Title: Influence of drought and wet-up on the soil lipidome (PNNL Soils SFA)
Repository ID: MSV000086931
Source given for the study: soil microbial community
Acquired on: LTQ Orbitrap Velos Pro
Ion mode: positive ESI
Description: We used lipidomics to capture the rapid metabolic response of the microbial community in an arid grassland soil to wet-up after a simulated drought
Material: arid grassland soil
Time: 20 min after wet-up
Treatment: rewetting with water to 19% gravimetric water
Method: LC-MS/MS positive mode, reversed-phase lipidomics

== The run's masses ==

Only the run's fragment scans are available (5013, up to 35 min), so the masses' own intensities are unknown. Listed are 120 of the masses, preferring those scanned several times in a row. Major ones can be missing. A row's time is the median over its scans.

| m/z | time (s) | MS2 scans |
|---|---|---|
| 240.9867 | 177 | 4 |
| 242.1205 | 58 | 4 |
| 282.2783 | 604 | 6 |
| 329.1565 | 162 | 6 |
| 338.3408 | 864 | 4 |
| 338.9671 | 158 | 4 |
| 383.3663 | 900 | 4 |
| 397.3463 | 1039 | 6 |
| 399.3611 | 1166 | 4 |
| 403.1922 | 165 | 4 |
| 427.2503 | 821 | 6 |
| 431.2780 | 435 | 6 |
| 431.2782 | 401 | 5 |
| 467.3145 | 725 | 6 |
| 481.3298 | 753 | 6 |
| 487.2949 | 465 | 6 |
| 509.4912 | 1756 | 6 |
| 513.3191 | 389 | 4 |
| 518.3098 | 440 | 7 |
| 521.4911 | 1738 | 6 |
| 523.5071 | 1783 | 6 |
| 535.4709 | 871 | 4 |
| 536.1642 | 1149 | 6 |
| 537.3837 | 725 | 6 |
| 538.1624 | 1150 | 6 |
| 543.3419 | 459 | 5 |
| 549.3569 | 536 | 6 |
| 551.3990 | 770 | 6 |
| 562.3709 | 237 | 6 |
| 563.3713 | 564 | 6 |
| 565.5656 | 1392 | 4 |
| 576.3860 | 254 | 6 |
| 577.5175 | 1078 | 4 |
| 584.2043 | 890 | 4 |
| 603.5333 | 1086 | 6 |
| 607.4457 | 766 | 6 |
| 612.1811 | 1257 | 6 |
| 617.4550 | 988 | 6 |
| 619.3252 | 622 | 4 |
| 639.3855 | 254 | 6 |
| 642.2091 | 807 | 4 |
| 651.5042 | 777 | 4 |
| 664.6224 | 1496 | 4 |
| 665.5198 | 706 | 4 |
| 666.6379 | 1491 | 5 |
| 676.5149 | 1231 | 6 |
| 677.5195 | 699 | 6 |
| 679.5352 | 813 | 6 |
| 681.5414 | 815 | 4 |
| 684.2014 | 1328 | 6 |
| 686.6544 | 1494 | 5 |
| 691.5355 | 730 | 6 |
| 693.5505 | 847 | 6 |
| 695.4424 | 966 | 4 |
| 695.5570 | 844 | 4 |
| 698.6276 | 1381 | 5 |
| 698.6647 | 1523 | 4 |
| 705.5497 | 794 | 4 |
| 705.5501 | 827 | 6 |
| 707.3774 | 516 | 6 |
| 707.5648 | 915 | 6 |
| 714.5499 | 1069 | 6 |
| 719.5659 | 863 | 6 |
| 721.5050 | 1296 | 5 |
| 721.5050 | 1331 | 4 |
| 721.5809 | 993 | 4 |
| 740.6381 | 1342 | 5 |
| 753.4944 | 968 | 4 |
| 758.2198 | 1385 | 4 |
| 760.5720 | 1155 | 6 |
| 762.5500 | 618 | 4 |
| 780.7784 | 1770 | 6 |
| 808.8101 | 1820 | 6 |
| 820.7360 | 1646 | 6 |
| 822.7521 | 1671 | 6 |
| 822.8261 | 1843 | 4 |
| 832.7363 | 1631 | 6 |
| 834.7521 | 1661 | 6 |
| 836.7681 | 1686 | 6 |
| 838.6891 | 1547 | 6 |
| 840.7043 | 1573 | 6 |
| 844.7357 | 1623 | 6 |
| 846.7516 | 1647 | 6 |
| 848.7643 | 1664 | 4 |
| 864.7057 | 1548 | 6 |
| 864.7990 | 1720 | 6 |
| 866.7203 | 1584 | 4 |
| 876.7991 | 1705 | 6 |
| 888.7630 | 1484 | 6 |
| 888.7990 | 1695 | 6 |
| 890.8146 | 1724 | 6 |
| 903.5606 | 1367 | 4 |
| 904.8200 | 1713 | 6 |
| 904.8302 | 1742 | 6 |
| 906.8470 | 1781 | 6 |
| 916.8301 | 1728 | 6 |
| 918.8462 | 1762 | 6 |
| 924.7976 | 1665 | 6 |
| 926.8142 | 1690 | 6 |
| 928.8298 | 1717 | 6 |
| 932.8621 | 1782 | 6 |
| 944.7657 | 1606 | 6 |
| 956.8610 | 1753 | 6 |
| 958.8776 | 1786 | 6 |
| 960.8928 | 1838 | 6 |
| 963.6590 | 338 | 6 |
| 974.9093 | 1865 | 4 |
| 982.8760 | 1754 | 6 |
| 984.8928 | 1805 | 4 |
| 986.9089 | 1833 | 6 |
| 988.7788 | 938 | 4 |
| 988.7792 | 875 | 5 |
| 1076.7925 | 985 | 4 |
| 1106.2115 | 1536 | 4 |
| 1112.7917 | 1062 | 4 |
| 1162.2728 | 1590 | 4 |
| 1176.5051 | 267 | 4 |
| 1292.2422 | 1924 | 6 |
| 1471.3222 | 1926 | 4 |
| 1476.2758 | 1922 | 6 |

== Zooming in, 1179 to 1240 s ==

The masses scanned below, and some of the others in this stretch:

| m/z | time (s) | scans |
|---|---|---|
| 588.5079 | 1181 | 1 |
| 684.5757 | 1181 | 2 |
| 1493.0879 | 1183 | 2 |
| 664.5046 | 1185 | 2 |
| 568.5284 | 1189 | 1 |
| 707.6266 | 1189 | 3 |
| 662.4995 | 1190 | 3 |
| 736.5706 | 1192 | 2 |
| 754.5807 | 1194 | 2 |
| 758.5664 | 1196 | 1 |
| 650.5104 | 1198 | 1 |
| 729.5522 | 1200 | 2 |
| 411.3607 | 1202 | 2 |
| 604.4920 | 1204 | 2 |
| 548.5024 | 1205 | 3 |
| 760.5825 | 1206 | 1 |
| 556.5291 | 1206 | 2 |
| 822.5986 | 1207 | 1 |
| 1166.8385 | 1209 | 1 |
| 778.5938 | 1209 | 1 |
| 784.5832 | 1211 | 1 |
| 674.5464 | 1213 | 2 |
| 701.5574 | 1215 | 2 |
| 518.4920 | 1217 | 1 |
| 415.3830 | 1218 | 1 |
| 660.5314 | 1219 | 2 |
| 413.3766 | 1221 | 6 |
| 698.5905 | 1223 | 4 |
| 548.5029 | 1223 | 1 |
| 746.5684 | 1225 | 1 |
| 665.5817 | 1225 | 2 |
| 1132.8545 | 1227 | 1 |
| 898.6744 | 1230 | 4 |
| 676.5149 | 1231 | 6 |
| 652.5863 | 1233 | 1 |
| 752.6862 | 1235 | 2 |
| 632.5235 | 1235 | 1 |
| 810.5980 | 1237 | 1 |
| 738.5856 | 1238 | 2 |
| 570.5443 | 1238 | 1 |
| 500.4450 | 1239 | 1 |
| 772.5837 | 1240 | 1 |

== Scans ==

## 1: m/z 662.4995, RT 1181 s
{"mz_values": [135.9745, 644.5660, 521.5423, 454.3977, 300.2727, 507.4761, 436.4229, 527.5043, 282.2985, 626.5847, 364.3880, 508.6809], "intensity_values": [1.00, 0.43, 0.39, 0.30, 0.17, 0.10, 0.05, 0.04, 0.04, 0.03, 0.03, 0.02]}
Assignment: Likely inorganic or metal-containing ion. (p = 0.80)

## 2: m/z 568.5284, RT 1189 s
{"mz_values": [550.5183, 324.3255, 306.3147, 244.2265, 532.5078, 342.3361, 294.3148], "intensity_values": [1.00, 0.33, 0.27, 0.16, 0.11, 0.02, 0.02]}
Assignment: A weak lead: Cer 35:1;O3, C35H69NO4, [M+H]+. (p = 0.57).
Peak formulas, by exact mass: 244.2265: C14H30NO2+; 306.3147: C21H40N+; 324.3255: C21H42NO+; 532.5078: C35H66NO2+ loss of 2 H2O; 550.5183: C35H68NO3+ loss of H2O

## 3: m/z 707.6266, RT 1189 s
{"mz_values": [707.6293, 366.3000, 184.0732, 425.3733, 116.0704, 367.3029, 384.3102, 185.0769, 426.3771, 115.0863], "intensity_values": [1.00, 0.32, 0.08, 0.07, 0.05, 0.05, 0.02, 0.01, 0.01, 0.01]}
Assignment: Candidate ion formulas, none certain: C43H83N2O5+ 0.69. If C43H83N2O5+: fragment formulas: 425.3733 C25H49N2O3+, 384.3102 C22H42NO4+, 366.3000 C22H40NO3+, 116.0704 C5H10NO2+. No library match.

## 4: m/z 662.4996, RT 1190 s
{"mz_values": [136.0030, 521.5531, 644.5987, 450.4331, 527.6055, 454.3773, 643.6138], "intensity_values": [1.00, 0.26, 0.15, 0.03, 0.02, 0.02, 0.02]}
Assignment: Likely inorganic or metal-containing ion. This scan alone may not settle the call. (p = 0.78)

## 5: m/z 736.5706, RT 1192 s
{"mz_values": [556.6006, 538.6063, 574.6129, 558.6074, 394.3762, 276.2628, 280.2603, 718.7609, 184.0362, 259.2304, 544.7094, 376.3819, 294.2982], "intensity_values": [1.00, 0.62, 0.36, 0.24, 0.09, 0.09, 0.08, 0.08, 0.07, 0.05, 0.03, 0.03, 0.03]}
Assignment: The ion is C43H78NO8+. This scan alone may not settle the call. Some main peaks are unassigned, so the spectrum may be mixed.

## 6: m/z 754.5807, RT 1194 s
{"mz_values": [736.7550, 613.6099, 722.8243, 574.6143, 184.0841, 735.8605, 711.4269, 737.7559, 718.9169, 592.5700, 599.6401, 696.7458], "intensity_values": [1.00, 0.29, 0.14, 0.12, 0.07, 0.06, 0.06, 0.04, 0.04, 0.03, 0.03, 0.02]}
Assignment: Ion formula probably C43H80NO9+. This ion alone may not settle the call. Some main peaks are unassigned, so the spectrum may be mixed.

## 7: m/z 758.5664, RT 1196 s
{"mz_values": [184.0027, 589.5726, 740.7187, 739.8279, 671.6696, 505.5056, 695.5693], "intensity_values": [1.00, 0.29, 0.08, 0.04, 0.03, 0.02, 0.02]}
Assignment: Ion formula probably C42H81NO8P+. This scan alone may not settle the call. (p = 0.90)

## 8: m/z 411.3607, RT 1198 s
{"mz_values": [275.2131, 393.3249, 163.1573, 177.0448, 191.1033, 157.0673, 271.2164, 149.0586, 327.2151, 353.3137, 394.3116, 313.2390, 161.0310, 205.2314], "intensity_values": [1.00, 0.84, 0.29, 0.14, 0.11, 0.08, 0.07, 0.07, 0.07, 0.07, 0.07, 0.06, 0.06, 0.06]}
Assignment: Ion formula probably C29H47O+. This scan alone may not settle the call. Some main peaks are unassigned, so the spectrum may be mixed.

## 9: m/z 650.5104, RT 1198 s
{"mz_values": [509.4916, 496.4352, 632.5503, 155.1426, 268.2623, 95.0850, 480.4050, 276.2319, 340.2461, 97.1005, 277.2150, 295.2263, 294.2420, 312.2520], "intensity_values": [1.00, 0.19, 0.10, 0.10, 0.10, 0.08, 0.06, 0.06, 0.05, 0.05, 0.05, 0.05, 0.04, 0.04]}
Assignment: C35H73NO7P+; most likely C35H72NO7P as [M+H]+. No structure assigned. (p = 0.99). Likely class: Glycerophospholipids.
Peak formulas, by exact mass: 95.0850: C7H11+; 97.1005: C7H13+; 155.1426: C10H19O+; 268.2623: C17H34NO+; 276.2319: C18H30NO+; 277.2150: C18H29O2+; 294.2420: C18H32NO2+; 295.2263: C18H31O3+; 312.2520: C18H34NO3+; 340.2461: C19H34NO4+; 496.4352: C30H58NO4+; 509.4916: C33H65O3+

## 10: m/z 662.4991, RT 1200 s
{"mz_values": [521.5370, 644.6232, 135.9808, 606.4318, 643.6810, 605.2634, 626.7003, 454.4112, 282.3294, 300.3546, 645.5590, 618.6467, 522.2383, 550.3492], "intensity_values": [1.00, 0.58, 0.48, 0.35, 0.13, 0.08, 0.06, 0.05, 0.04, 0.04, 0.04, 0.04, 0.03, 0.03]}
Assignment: Likely inorganic or metal-containing ion. This scan alone may not settle the call. (p = 0.78)

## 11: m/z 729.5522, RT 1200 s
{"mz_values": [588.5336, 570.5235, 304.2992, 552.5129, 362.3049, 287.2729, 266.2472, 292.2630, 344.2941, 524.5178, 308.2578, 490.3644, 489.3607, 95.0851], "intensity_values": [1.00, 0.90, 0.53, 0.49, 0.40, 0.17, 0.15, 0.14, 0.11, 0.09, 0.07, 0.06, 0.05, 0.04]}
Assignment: A weak lead: PE-Cer 38:3;O3, C40H77N2O7P, [M+H]+. (p = 0.59).
Peak formulas, by exact mass: 266.2472: C17H32NO+; 287.2729: C21H35+; 292.2630: C19H34NO+; 304.2992: C21H38N+; 308.2578: C19H34NO2+; 344.2941: C23H38NO+; 362.3049: C23H40NO2+; 490.3644: C26H53NO5P+; 524.5178: C37H66N+; 552.5129: C38H66NO+; 570.5235: C38H68NO2+; 588.5336: C38H70NO3+

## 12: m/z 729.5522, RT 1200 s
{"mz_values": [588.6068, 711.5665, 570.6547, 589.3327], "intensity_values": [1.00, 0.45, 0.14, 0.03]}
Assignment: The ion is C40H78N2O7P+. This scan alone may not settle the call. Some main peaks are unassigned, so the spectrum may be mixed.

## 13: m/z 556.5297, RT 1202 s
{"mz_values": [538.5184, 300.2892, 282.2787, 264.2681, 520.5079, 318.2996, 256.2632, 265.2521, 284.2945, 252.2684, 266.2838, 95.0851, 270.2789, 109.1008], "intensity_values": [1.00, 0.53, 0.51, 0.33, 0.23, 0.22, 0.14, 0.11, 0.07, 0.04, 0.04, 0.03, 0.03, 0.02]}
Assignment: Likely the lipid Cer 34:0;O3 (C34H69NO4, [M+H]+). (p = 0.78).
Peak formulas, by exact mass: 252.2684: C17H34N+; 256.2632: C16H34NO+; 264.2681: C18H34N+; 265.2521: C18H33O+; 282.2787: C18H36NO+; 284.2945: C18H38NO+; 300.2892: C18H38NO2+; 318.2996: C18H40NO3+; 520.5079: C34H66NO2+ loss of 2 H2O; 538.5184: C34H68NO3+ loss of H2O

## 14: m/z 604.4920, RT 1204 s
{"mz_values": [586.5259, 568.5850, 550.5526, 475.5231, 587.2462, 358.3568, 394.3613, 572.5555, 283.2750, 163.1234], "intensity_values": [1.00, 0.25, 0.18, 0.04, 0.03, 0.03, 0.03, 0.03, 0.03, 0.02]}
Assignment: The ion is C37H66NO5+. This scan alone may not settle the call. Some main peaks are unassigned, so the spectrum may be mixed.

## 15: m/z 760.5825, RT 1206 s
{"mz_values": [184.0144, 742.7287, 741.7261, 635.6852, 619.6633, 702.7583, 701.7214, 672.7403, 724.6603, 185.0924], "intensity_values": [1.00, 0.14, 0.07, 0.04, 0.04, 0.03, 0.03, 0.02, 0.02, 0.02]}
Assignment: Likely the lipid PC 34:1 (C42H82NO8P, [M+H]+). (p = 0.71).
Peak formulas, by exact mass: 184.0144: C7H7NO3P+

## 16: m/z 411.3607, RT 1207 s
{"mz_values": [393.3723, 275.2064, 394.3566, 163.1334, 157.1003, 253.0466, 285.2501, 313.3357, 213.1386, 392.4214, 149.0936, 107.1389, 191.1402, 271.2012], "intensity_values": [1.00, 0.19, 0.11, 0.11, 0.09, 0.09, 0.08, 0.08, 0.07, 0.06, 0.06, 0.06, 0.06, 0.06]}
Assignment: Ion formula probably C29H47O+. This scan alone may not settle the call. Some main peaks are unassigned, so the spectrum may be mixed.

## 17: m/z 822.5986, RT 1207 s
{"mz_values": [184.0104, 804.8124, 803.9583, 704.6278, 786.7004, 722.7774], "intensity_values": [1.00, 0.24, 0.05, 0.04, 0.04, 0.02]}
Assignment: Ion formula probably C47H85NO8P+. This scan alone may not settle the call.

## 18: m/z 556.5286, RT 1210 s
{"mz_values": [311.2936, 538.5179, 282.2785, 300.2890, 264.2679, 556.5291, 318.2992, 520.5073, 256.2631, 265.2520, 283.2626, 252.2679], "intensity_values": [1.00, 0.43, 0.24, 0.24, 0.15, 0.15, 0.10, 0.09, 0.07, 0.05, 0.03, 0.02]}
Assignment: C34H70NO4+; most likely C34H69NO4 as [M+H]+. No structure assigned. (p = 0.74).
Peak formulas, by exact mass: 256.2631: C16H34NO+; 264.2679: C18H34N+; 265.2520: C18H33O+; 282.2785: C18H36NO+; 300.2890: C18H38NO2+; 311.2936: C20H39O2+; 318.2992: C18H40NO3+; 520.5073: C34H66NO2+ loss of 2 H2O; 538.5179: C34H68NO3+ loss of H2O; 556.5291: C34H70NO4+ (precursor)

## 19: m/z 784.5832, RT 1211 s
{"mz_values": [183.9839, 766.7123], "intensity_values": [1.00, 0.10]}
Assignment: Ion formula probably C44H83NO8P+. Some main peaks are unassigned, so the spectrum may be mixed.

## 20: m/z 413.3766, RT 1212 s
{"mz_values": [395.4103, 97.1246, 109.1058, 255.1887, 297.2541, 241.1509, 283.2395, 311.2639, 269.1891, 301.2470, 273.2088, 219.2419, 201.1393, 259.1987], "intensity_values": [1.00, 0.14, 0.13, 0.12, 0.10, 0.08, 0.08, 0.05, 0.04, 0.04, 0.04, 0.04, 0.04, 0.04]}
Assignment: The ion is C29H49O+. This scan alone may not settle the call. Some main peaks are unassigned, so the spectrum may be mixed.

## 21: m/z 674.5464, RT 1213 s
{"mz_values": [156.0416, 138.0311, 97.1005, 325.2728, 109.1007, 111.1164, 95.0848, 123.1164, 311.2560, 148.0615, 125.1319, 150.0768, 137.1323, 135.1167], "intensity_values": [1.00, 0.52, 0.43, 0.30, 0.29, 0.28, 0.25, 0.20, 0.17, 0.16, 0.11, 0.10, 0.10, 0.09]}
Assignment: C38H77NO6P+; most likely C38H76NO6P as [M+H]+. No structure assigned. (p = 0.81).
Peak formulas, by exact mass: 95.0848: C7H11+; 97.1005: C7H13+; 109.1007: C8H13+; 111.1164: C8H15+; 123.1164: C9H15+; 125.1319: C9H17+; 135.1167: C10H15+; 137.1323: C10H17+; 138.0311: C3H9NO3P+; 156.0416: C3H11NO4P+; 311.2560: C19H35O3+; 325.2728: C20H37O3+

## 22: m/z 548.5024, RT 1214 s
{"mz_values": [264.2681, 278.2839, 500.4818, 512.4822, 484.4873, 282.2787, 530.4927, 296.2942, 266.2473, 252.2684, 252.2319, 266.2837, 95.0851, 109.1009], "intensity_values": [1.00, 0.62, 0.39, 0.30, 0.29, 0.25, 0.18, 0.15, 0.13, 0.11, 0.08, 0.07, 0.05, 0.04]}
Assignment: Level 3: Cer 35:3;O2 | C35H65NO3 | [M+H]+. Sum composition; the individual chains are not resolved.
Peak formulas, by exact mass: 95.0851: C7H11+; 109.1009: C8H13+; 252.2319: C16H30NO+; 252.2684: C17H34N+; 264.2681: C18H34N+; 266.2473: C17H32NO+; 266.2837: C18H36N+; 278.2839: C19H36N+; 282.2787: C18H36NO+; 296.2942: C19H38NO+; 484.4873: C34H62N+ loss of CH2O2 + H2O; 500.4818: C34H62NO+ loss of CH4O2; 512.4822: C35H62NO+ loss of 2 H2O; 530.4927: C35H64NO2+ loss of H2O

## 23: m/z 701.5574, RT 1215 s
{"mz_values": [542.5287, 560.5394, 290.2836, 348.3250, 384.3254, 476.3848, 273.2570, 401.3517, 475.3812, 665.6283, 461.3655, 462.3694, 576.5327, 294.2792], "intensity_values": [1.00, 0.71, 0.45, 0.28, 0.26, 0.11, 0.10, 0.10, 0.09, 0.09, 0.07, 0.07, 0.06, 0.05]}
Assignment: A weak lead: PE-Cer 37:2;O2, C39H77N2O6P, [M+H]+. (p = 0.58).
Peak formulas, by exact mass: 273.2570: C20H33+; 290.2836: C20H36N+; 294.2792: C19H36NO+; 348.3250: C23H42NO+; 384.3254: C26H42NO+; 462.3694: C25H53NO4P+; 476.3848: C26H55NO4P+; 542.5287: C37H68NO+; 560.5394: C37H70NO2+; 576.5327: C37H70NO3+

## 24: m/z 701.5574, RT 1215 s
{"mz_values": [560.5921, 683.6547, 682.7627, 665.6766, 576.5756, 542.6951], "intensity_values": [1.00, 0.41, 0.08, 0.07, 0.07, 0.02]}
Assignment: The ion is C39H78N2O6P+. This scan alone may not settle the call.

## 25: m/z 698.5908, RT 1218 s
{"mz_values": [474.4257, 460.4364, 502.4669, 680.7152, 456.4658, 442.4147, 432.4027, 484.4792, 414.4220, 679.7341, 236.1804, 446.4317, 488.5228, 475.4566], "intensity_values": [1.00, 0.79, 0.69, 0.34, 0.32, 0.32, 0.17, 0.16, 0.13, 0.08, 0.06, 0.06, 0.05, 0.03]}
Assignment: C41H80NO7+; most likely C41H79NO7 as [M+H]+. No structure assigned. This scan alone may not settle the call. (p = 0.93).
Peak formulas, by exact mass: 414.4220: C30H54+•; 432.4027: C25H54NO4+; 456.4658: C33H60+•; 460.4364: C27H58NO4+

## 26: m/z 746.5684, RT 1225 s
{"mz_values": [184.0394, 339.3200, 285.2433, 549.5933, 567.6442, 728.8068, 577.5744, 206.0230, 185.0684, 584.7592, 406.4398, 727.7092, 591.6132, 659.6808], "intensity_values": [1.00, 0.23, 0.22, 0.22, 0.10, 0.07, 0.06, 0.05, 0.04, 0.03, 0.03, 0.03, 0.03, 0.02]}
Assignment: Ion formula probably C41H81NO8P+. (p = 0.57).
Peak formulas, by exact mass: 184.0394: C11H6NO2+; 285.2433: C20H31N+•; 549.5933: C38H77O+

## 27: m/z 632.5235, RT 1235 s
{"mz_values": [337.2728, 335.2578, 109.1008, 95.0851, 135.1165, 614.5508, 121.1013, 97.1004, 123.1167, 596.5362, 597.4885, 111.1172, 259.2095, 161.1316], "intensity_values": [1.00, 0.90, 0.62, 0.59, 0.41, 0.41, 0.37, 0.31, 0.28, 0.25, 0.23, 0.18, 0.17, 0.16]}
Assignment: [M+NH4]+ of DG 18:2_18:3, C39H66O5 (rule-based lipid annotation). Chain lengths come from the fragments; sn-positions and double-bond positions are open.
Peak formulas, by exact mass: 95.0851: C7H11+; 97.1004: C7H13+; 109.1008: C8H13+; 111.1172: C8H15+; 121.1013: C9H13+; 123.1167: C9H15+; 135.1165: C10H15+; 161.1316: C12H17+; 335.2578: C21H35O3+; 337.2728: C21H37O3+; 597.4885: C39H65O4+ loss of H2O + NH3

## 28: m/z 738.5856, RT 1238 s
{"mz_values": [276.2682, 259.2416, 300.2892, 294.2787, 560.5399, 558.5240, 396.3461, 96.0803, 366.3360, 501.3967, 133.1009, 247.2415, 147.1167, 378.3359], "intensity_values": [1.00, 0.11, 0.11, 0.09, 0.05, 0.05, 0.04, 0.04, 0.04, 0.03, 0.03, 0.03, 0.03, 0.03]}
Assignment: C43H80NO8+; most likely C43H79NO8 as [M+H]+. No structure assigned. (p = 0.98).
Peak formulas, by exact mass: 259.2416: C19H31+; 276.2682: C19H34N+; 294.2787: C19H36NO+; 300.2892: C18H38NO2+; 396.3461: C24H46NO3+; 558.5240: C37H68NO2+; 560.5399: C37H70NO2+

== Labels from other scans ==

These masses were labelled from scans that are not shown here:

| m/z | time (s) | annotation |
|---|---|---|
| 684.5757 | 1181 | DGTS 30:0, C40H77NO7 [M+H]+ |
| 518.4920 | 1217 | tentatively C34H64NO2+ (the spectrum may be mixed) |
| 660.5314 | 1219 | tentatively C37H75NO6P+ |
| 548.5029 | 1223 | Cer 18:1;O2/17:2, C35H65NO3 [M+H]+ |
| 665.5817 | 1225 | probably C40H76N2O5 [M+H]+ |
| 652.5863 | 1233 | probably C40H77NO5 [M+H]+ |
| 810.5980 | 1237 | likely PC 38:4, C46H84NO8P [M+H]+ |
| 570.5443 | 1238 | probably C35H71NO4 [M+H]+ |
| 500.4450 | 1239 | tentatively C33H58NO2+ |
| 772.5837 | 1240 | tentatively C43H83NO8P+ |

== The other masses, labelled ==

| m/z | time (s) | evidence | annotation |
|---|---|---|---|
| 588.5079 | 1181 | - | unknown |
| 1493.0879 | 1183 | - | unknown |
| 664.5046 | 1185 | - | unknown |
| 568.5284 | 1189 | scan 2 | tentatively Cer 35:1;O3, C35H69NO4 [M+H]+ |
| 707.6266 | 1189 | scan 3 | unknown |
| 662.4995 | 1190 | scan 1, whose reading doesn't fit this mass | unknown |
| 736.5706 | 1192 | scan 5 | probably C43H78NO8+ (the spectrum may be mixed) |
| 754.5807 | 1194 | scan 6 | tentatively C43H80NO9+ (the spectrum may be mixed) |
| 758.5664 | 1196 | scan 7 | tentatively C42H81NO8P+ |
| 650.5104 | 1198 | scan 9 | probably C35H72NO7P [M+H]+ |
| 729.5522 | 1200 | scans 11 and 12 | tentatively PE-Cer 38:3;O3, C40H77N2O7P [M+H]+ |
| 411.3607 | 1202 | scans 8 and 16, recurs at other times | tentatively C29H47O+ (the spectrum may be mixed) (perhaps background, or a peak's tail) |
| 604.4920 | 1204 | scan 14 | probably C37H66NO5+ (the spectrum may be mixed) |
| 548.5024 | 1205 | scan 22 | Cer 35:3;O2, C35H65NO3 [M+H]+ |
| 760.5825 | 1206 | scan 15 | likely PC 34:1, C42H82NO8P [M+H]+ |
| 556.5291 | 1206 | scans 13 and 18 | likely Cer 34:0;O3, C34H69NO4 [M+H]+ |
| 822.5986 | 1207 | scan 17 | tentatively C47H85NO8P+ |
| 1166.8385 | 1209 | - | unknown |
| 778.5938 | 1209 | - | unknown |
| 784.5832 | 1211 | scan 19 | tentatively C44H83NO8P+ (the spectrum may be mixed) |
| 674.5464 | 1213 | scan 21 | probably C38H76NO6P [M+H]+ |
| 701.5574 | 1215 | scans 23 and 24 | tentatively PE-Cer 37:2;O2, C39H77N2O6P [M+H]+ |
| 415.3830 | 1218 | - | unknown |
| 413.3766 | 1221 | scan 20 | probably C29H49O+ (the spectrum may be mixed) |
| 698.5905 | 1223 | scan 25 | probably C41H79NO7 [M+H]+ |
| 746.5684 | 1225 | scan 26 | tentatively C41H81NO8P+ |
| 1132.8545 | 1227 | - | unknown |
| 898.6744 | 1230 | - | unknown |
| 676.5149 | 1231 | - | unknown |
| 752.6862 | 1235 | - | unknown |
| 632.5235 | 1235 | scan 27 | DG 18:2_18:3, C39H66O5 [M+NH4]+ |
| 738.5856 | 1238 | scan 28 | probably C43H79NO8 [M+H]+ |